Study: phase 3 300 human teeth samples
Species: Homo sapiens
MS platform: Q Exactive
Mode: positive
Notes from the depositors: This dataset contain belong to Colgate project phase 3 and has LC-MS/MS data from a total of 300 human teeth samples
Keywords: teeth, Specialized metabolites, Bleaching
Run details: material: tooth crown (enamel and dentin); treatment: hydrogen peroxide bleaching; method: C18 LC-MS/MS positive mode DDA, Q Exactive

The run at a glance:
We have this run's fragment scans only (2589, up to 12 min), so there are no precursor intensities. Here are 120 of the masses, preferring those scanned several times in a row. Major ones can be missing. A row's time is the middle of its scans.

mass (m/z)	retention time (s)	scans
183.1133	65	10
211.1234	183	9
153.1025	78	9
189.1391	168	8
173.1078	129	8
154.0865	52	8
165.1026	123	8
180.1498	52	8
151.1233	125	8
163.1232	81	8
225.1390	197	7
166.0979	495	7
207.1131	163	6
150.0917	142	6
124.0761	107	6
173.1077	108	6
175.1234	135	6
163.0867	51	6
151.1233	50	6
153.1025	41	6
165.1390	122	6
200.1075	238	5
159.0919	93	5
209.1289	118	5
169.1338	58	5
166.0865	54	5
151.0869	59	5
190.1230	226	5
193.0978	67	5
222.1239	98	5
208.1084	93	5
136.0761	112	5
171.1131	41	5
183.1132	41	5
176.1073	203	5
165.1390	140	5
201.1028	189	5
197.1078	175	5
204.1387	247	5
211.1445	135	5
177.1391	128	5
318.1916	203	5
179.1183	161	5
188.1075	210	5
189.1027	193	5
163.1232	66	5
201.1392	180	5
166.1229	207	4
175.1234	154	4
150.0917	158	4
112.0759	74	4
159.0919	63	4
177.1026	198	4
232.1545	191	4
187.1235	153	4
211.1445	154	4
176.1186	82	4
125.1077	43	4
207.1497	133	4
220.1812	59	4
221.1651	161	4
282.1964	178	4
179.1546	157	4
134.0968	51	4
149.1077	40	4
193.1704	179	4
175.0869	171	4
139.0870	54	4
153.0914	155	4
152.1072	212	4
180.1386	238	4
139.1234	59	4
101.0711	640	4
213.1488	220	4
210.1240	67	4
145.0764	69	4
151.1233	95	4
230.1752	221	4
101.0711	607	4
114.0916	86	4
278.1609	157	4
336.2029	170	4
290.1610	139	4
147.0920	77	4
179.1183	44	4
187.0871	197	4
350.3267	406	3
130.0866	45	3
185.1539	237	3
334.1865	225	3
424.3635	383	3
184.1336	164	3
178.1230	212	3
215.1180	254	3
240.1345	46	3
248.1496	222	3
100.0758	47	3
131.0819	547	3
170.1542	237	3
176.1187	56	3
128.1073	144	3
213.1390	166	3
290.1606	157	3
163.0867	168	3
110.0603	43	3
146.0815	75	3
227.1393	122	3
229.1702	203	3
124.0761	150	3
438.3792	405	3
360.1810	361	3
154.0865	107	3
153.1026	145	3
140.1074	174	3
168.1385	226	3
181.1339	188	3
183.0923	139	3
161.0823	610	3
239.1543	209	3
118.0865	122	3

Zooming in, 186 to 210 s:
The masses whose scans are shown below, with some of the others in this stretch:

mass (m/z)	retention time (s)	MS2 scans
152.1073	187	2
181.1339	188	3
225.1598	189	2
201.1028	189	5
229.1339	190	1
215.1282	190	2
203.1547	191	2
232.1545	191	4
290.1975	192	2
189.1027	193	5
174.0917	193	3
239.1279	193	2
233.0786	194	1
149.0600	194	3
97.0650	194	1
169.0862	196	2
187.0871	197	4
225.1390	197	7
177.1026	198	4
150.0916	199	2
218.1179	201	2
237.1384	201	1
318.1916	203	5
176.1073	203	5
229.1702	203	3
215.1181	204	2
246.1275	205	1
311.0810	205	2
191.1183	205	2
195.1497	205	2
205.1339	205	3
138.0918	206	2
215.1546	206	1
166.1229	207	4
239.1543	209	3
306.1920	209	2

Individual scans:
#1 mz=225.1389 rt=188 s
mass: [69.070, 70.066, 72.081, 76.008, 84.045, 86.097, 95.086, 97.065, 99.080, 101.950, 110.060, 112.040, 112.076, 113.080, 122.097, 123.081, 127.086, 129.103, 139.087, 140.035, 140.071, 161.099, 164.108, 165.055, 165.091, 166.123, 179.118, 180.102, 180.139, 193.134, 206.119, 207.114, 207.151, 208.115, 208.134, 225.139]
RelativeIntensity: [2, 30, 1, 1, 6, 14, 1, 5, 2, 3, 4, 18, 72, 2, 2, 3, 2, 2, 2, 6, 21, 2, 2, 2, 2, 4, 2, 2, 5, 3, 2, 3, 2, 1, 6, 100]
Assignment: By mass alone: 86.097 C5H12N+. Commonly read as 86.097 (leucine or isoleucine immonium), though other structures fit.

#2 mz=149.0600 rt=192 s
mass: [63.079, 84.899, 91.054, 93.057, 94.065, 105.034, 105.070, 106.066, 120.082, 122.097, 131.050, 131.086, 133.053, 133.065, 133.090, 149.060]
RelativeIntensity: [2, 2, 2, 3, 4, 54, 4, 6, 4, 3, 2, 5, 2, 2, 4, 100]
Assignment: The ion is C9H9O2+. Possibly formed in the source.
Peak formulas, by exact mass:
  105.034 C7H5O+ loss of C2H4O
  105.070 C8H9+ loss of CO2
  149.060 C9H9O2+ precursor

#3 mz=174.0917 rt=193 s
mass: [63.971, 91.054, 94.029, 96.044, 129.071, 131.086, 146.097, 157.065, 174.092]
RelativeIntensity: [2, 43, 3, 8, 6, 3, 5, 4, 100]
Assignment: The ion is C11H12NO+.
Peak formulas, by exact mass:
  91.054 C7H7+ loss of C4H5NO
  94.029 C5H4NO+ loss of C6H8
  96.044 C5H6NO+ loss of C6H6
  129.071 C10H9+ loss of CH3NO
  131.086 C10H11+ loss of HNCO
  146.097 C10H12N+ loss of CO
  157.065 C11H9O+ loss of NH3
  174.092 C11H12NO+ precursor

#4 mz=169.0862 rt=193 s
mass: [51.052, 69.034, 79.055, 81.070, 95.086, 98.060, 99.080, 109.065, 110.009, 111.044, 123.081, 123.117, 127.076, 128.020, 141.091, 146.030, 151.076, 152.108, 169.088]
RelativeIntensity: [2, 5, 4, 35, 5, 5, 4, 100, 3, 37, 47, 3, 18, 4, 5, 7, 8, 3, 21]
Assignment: The ion is C9H13O3+.
Peak formulas, by exact mass:
  69.034 C4H5O+
  81.070 C6H9+ loss of C3H4O3
  95.086 C7H11+ loss of C2H2O3
  109.065 C7H9O+ loss of C2H4O2
  111.044 C6H7O2+ loss of C3H6O
  123.081 C8H11O+ loss of CH2O2
  127.076 C7H11O2+ loss of C2H2O
  141.091 C8H13O2+ loss of CO
  151.076 C9H11O2+ loss of H2O
  169.088 C9H13O3+ precursor

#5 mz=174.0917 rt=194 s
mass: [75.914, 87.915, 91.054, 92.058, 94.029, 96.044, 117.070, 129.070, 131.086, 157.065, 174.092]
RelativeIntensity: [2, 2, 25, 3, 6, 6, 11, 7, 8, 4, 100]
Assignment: The ion is C11H12NO+.
Peak formulas, by exact mass:
  91.054 C7H7+ loss of C4H5NO
  94.029 C5H4NO+ loss of C6H8
  96.044 C5H6NO+ loss of C6H6
  117.070 C9H9+ loss of C2H3NO
  129.070 C10H9+ loss of CH3NO
  131.086 C10H11+ loss of HNCO
  157.065 C11H9O+ loss of NH3
  174.092 C11H12NO+ precursor

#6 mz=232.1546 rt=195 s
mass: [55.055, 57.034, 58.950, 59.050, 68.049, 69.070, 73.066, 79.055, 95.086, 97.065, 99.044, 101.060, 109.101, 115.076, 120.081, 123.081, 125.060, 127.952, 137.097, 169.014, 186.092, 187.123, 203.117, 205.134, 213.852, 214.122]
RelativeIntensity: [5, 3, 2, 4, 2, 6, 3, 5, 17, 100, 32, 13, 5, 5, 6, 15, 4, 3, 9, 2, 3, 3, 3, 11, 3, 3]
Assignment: Ion C11H22NO4+, likely [M+NH4]+ of C11H18O4; structure open.
Peak formulas, by exact mass:
  55.055 C4H7+
  59.050 C3H7O+
  69.070 C5H9+
  79.055 C6H7+
  95.086 C7H11+
  97.065 C6H9O+
  99.044 C5H7O2+
  101.060 C5H9O2+
  109.101 C8H13+
  115.076 C6H11O2+
  123.081 C8H11O+
  137.097 C9H13O+

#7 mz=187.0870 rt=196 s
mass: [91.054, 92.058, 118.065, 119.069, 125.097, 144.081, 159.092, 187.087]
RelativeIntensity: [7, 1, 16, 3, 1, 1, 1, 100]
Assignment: Ion C11H11N2O+, likely [M+H]+ of C11H10N2O; structure open.
Chance of each structure for C11H10N2O [M+H]+:
  0.28 4-benzylidene-2-methyl-1H-imidazol-5-one, CC1=NC(=Cc2ccccc2)C(=O)N1
  0.72 not listed
Peak formulas, by exact mass:
  91.054 C7H7+ loss of C4H4N2O
  118.065 C8H8N+ loss of C3H3NO
  144.081 C10H10N+ loss of HNCO
  187.087 C11H11N2O+ precursor

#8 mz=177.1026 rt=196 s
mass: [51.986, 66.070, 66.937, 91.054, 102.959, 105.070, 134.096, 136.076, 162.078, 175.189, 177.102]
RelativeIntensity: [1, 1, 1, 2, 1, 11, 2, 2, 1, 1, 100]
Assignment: The ion is C10H13N2O+.
Peak formulas, by exact mass:
  91.054 C7H7+ loss of C3H6N2O
  105.070 C8H9+ loss of C2H4N2O
  134.096 C9H12N+ loss of HNCO
  136.076 C8H10NO+ loss of C2H3N
  162.078 C9H10N2O+•
  177.102 C10H13N2O+ precursor

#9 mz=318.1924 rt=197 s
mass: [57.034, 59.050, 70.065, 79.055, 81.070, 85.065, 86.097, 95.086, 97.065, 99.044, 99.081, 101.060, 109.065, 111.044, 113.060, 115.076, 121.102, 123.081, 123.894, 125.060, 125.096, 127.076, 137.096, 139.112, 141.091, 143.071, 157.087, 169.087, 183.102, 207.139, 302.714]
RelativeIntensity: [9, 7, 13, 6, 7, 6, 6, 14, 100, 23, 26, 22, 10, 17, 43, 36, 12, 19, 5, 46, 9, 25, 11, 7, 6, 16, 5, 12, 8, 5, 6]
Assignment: Ion C15H28NO6+, likely [M+NH4]+ of C15H24O6; structure open.
Peak formulas, by exact mass:
  57.034 C3H5O+
  59.050 C3H7O+
  79.055 C6H7+
  81.070 C6H9+
  85.065 C5H9O+
  95.086 C7H11+
  97.065 C6H9O+
  99.044 C5H7O2+
  99.081 C6H11O+
  101.060 C5H9O2+
  109.065 C7H9O+
  111.044 C6H7O2+
  113.060 C6H9O2+
  115.076 C6H11O2+
  121.102 C9H13+
  123.081 C8H11O+
  125.060 C7H9O2+
  125.096 C8H13O+
  127.076 C7H11O2+
  137.096 C9H13O+
  139.112 C9H15O+
  141.091 C8H13O2+
  143.071 C7H11O3+
  157.087 C8H13O3+
  169.087 C9H13O3+
  183.102 C10H15O3+
  207.139 C13H19O2+

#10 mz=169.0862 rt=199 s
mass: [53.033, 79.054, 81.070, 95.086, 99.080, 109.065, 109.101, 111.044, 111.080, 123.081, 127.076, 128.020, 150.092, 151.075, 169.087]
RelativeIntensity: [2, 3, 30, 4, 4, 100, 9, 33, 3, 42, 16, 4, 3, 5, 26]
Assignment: The ion is C9H13O3+.
Peak formulas, by exact mass:
  81.070 C6H9+ loss of C3H4O3
  95.086 C7H11+ loss of C2H2O3
  109.065 C7H9O+ loss of C2H4O2
  111.044 C6H7O2+ loss of C3H6O
  123.081 C8H11O+ loss of CH2O2
  127.076 C7H11O2+ loss of C2H2O
  151.075 C9H11O2+ loss of H2O
  169.087 C9H13O3+ precursor

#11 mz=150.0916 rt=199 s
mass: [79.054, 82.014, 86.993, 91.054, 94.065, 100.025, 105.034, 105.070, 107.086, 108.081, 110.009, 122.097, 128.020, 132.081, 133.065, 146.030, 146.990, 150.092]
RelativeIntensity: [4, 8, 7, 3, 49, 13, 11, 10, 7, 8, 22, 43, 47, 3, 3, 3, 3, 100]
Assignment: The ion is C9H12NO+.
Peak formulas, by exact mass:
  79.054 C6H7+ loss of C3H5NO
  91.054 C7H7+ loss of C2H5NO
  94.065 C6H8N+ loss of C3H4O
  105.034 C7H5O+ loss of C2H7N
  105.070 C8H9+ loss of CH3NO
  107.086 C8H11+ loss of HNCO
  108.081 C7H10N+ loss of C2H2O
  122.097 C8H12N+ loss of CO
  132.081 C9H10N+ loss of H2O
  133.065 C9H9O+ loss of NH3
  150.092 C9H12NO+ precursor

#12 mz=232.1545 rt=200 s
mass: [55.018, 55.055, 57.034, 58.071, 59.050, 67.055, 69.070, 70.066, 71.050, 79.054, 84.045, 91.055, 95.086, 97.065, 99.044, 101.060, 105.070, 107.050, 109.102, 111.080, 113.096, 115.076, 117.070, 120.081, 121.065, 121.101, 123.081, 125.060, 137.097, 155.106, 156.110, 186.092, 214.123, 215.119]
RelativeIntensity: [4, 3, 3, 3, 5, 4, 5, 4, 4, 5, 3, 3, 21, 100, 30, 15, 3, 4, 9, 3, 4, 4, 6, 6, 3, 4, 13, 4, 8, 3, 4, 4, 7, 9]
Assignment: Ion C11H22NO4+, likely [M+NH4]+ of C11H18O4; structure open.
Peak formulas, by exact mass:
  59.050 C3H7O+
  67.055 C5H7+
  69.070 C5H9+
  71.050 C4H7O+
  79.054 C6H7+
  95.086 C7H11+
  97.065 C6H9O+
  99.044 C5H7O2+
  101.060 C5H9O2+
  107.050 C7H7O+
  109.102 C8H13+
  115.076 C6H11O2+
  117.070 C9H9+
  123.081 C8H11O+
  125.060 C7H9O2+
  137.097 C9H13O+

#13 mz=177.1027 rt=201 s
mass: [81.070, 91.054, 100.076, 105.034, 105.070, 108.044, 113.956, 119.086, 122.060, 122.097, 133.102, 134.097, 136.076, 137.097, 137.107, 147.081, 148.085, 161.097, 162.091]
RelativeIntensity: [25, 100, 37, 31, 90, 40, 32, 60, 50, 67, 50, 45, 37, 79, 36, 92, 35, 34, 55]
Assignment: Best ion formula, uncertain: C10H13N2O+.
Peak formulas, by exact mass:
  81.070 C6H9+ loss of C4H4N2O
  91.054 C7H7+ loss of C3H6N2O
  100.076 C5H10NO+ loss of C5H3N
  105.034 C7H5O+ loss of C3H8N2
  105.070 C8H9+ loss of C2H4N2O
  108.044 C6H6NO+ loss of C4H7N
  119.086 C9H11+ loss of CH2N2O
  122.060 C7H8NO+ loss of C3H5N
  122.097 C8H12N+ loss of C2HNO
  134.097 C9H12N+ loss of HNCO
  136.076 C8H10NO+ loss of C2H3N
  137.097 C9H13O+ loss of CN2

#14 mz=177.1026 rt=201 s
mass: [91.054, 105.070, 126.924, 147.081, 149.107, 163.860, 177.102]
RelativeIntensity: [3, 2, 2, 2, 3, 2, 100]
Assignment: The ion is C10H13N2O+.
Peak formulas, by exact mass:
  91.054 C7H7+ loss of C3H6N2O
  105.070 C8H9+ loss of C2H4N2O
  149.107 C9H13N2+ loss of CO
  177.102 C10H13N2O+ precursor

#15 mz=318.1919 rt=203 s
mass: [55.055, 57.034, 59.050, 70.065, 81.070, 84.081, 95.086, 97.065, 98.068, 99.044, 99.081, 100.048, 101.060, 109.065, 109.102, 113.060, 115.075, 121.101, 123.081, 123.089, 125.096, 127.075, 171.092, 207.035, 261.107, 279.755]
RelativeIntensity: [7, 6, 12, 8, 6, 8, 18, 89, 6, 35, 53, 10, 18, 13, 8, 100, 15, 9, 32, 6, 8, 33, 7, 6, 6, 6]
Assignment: Ion C15H28NO6+, likely [M+NH4]+ of C15H24O6; structure open.
Peak formulas, by exact mass:
  55.055 C4H7+
  57.034 C3H5O+
  59.050 C3H7O+
  81.070 C6H9+
  95.086 C7H11+
  97.065 C6H9O+
  99.044 C5H7O2+
  99.081 C6H11O+
  101.060 C5H9O2+
  109.065 C7H9O+
  109.102 C8H13+
  113.060 C6H9O2+
  115.075 C6H11O2+
  121.101 C9H13+
  123.081 C8H11O+
  125.096 C8H13O+
  127.075 C7H11O2+

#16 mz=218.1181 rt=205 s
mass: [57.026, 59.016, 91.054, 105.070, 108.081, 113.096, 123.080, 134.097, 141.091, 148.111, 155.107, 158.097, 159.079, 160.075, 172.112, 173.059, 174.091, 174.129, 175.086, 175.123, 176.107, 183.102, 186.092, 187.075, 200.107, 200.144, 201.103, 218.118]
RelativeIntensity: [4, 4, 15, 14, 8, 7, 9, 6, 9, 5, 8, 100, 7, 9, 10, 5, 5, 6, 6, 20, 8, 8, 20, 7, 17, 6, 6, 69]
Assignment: The ion is C13H16NO2+.
Peak formulas, by exact mass:
  91.054 C7H7+
  105.070 C8H9+
  108.081 C7H10N+
  113.096 C7H13O+
  123.080 C8H11O+ loss of C5H5NO
  134.097 C9H12N+ loss of C4H4O2
  141.091 C8H13O2+ loss of C5H3N
  148.111 C10H14N+ loss of C3H2O2
  158.097 C11H12N+ loss of C2H4O2
  160.075 C10H10NO+ loss of C3H6O
  172.112 C12H14N+ loss of CH2O2
  173.059 C11H9O2+ loss of C2H7N
  174.129 C12H16N+ loss of CO2
  176.107 C11H14NO+ loss of C2H2O
  186.092 C12H12NO+ loss of CH4O
  187.075 C12H11O2+ loss of CH5N
  200.107 C13H14NO+ loss of H2O
  218.118 C13H16NO2+ precursor

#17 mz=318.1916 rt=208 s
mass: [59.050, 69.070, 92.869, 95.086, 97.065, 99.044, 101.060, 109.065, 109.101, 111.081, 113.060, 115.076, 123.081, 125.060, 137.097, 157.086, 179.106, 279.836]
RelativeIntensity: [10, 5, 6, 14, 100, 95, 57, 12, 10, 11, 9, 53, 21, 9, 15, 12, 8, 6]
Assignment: Ion C15H28NO6+, likely [M+NH4]+ of C15H24O6; structure open.
Chance of each structure for C15H24O6 [M+NH4]+:
  0.12 CC=COC1C(C2COC(C)(C)O2)OC2OC(C)(C)OC21
  0.88 not listed
Peak formulas, by exact mass:
  59.050 C3H7O+
  69.070 C5H9+
  95.086 C7H11+
  97.065 C6H9O+
  99.044 C5H7O2+
  101.060 C5H9O2+
  109.065 C7H9O+
  109.101 C8H13+
  111.081 C7H11O+
  113.060 C6H9O2+
  115.076 C6H11O2+
  123.081 C8H11O+
  125.060 C7H9O2+
  137.097 C9H13O+
  157.086 C8H13O3+

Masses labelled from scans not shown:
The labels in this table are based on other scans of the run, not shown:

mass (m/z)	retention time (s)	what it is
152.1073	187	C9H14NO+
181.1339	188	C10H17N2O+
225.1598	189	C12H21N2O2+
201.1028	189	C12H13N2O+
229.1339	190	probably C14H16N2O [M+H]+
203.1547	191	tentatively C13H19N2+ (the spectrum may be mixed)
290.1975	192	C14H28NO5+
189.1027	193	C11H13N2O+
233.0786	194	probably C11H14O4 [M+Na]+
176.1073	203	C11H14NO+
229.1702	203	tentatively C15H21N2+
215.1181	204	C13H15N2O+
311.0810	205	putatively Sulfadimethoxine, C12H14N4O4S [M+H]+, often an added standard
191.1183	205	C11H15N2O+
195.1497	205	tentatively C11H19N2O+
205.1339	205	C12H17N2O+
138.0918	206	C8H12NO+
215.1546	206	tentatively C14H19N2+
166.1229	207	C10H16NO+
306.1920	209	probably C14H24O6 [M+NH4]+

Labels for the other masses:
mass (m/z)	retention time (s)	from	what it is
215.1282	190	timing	probably [M+H]+ of the molecule that gives 232.1545 (C11H18O4)
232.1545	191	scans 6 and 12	probably C11H18O4 [M+NH4]+
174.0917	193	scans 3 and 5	C11H12NO+
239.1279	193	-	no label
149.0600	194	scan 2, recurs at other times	C9H9O2+ (perhaps background, or a peak's tail)
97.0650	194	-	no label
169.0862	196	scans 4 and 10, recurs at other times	C9H13O3+ (perhaps background, or a peak's tail)
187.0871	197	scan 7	probably C11H10N2O [M+H]+
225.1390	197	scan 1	no label
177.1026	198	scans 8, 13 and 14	C10H13N2O+
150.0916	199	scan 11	C9H12NO+
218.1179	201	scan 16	C13H16NO2+
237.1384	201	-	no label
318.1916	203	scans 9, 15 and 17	probably C15H24O6 [M+NH4]+
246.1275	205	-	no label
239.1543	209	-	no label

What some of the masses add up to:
- At 191 s, 2 masses probably come from one molecule, C11H18O4: 232.1545 [M+NH4]+ and 215.1282 [M+H]+.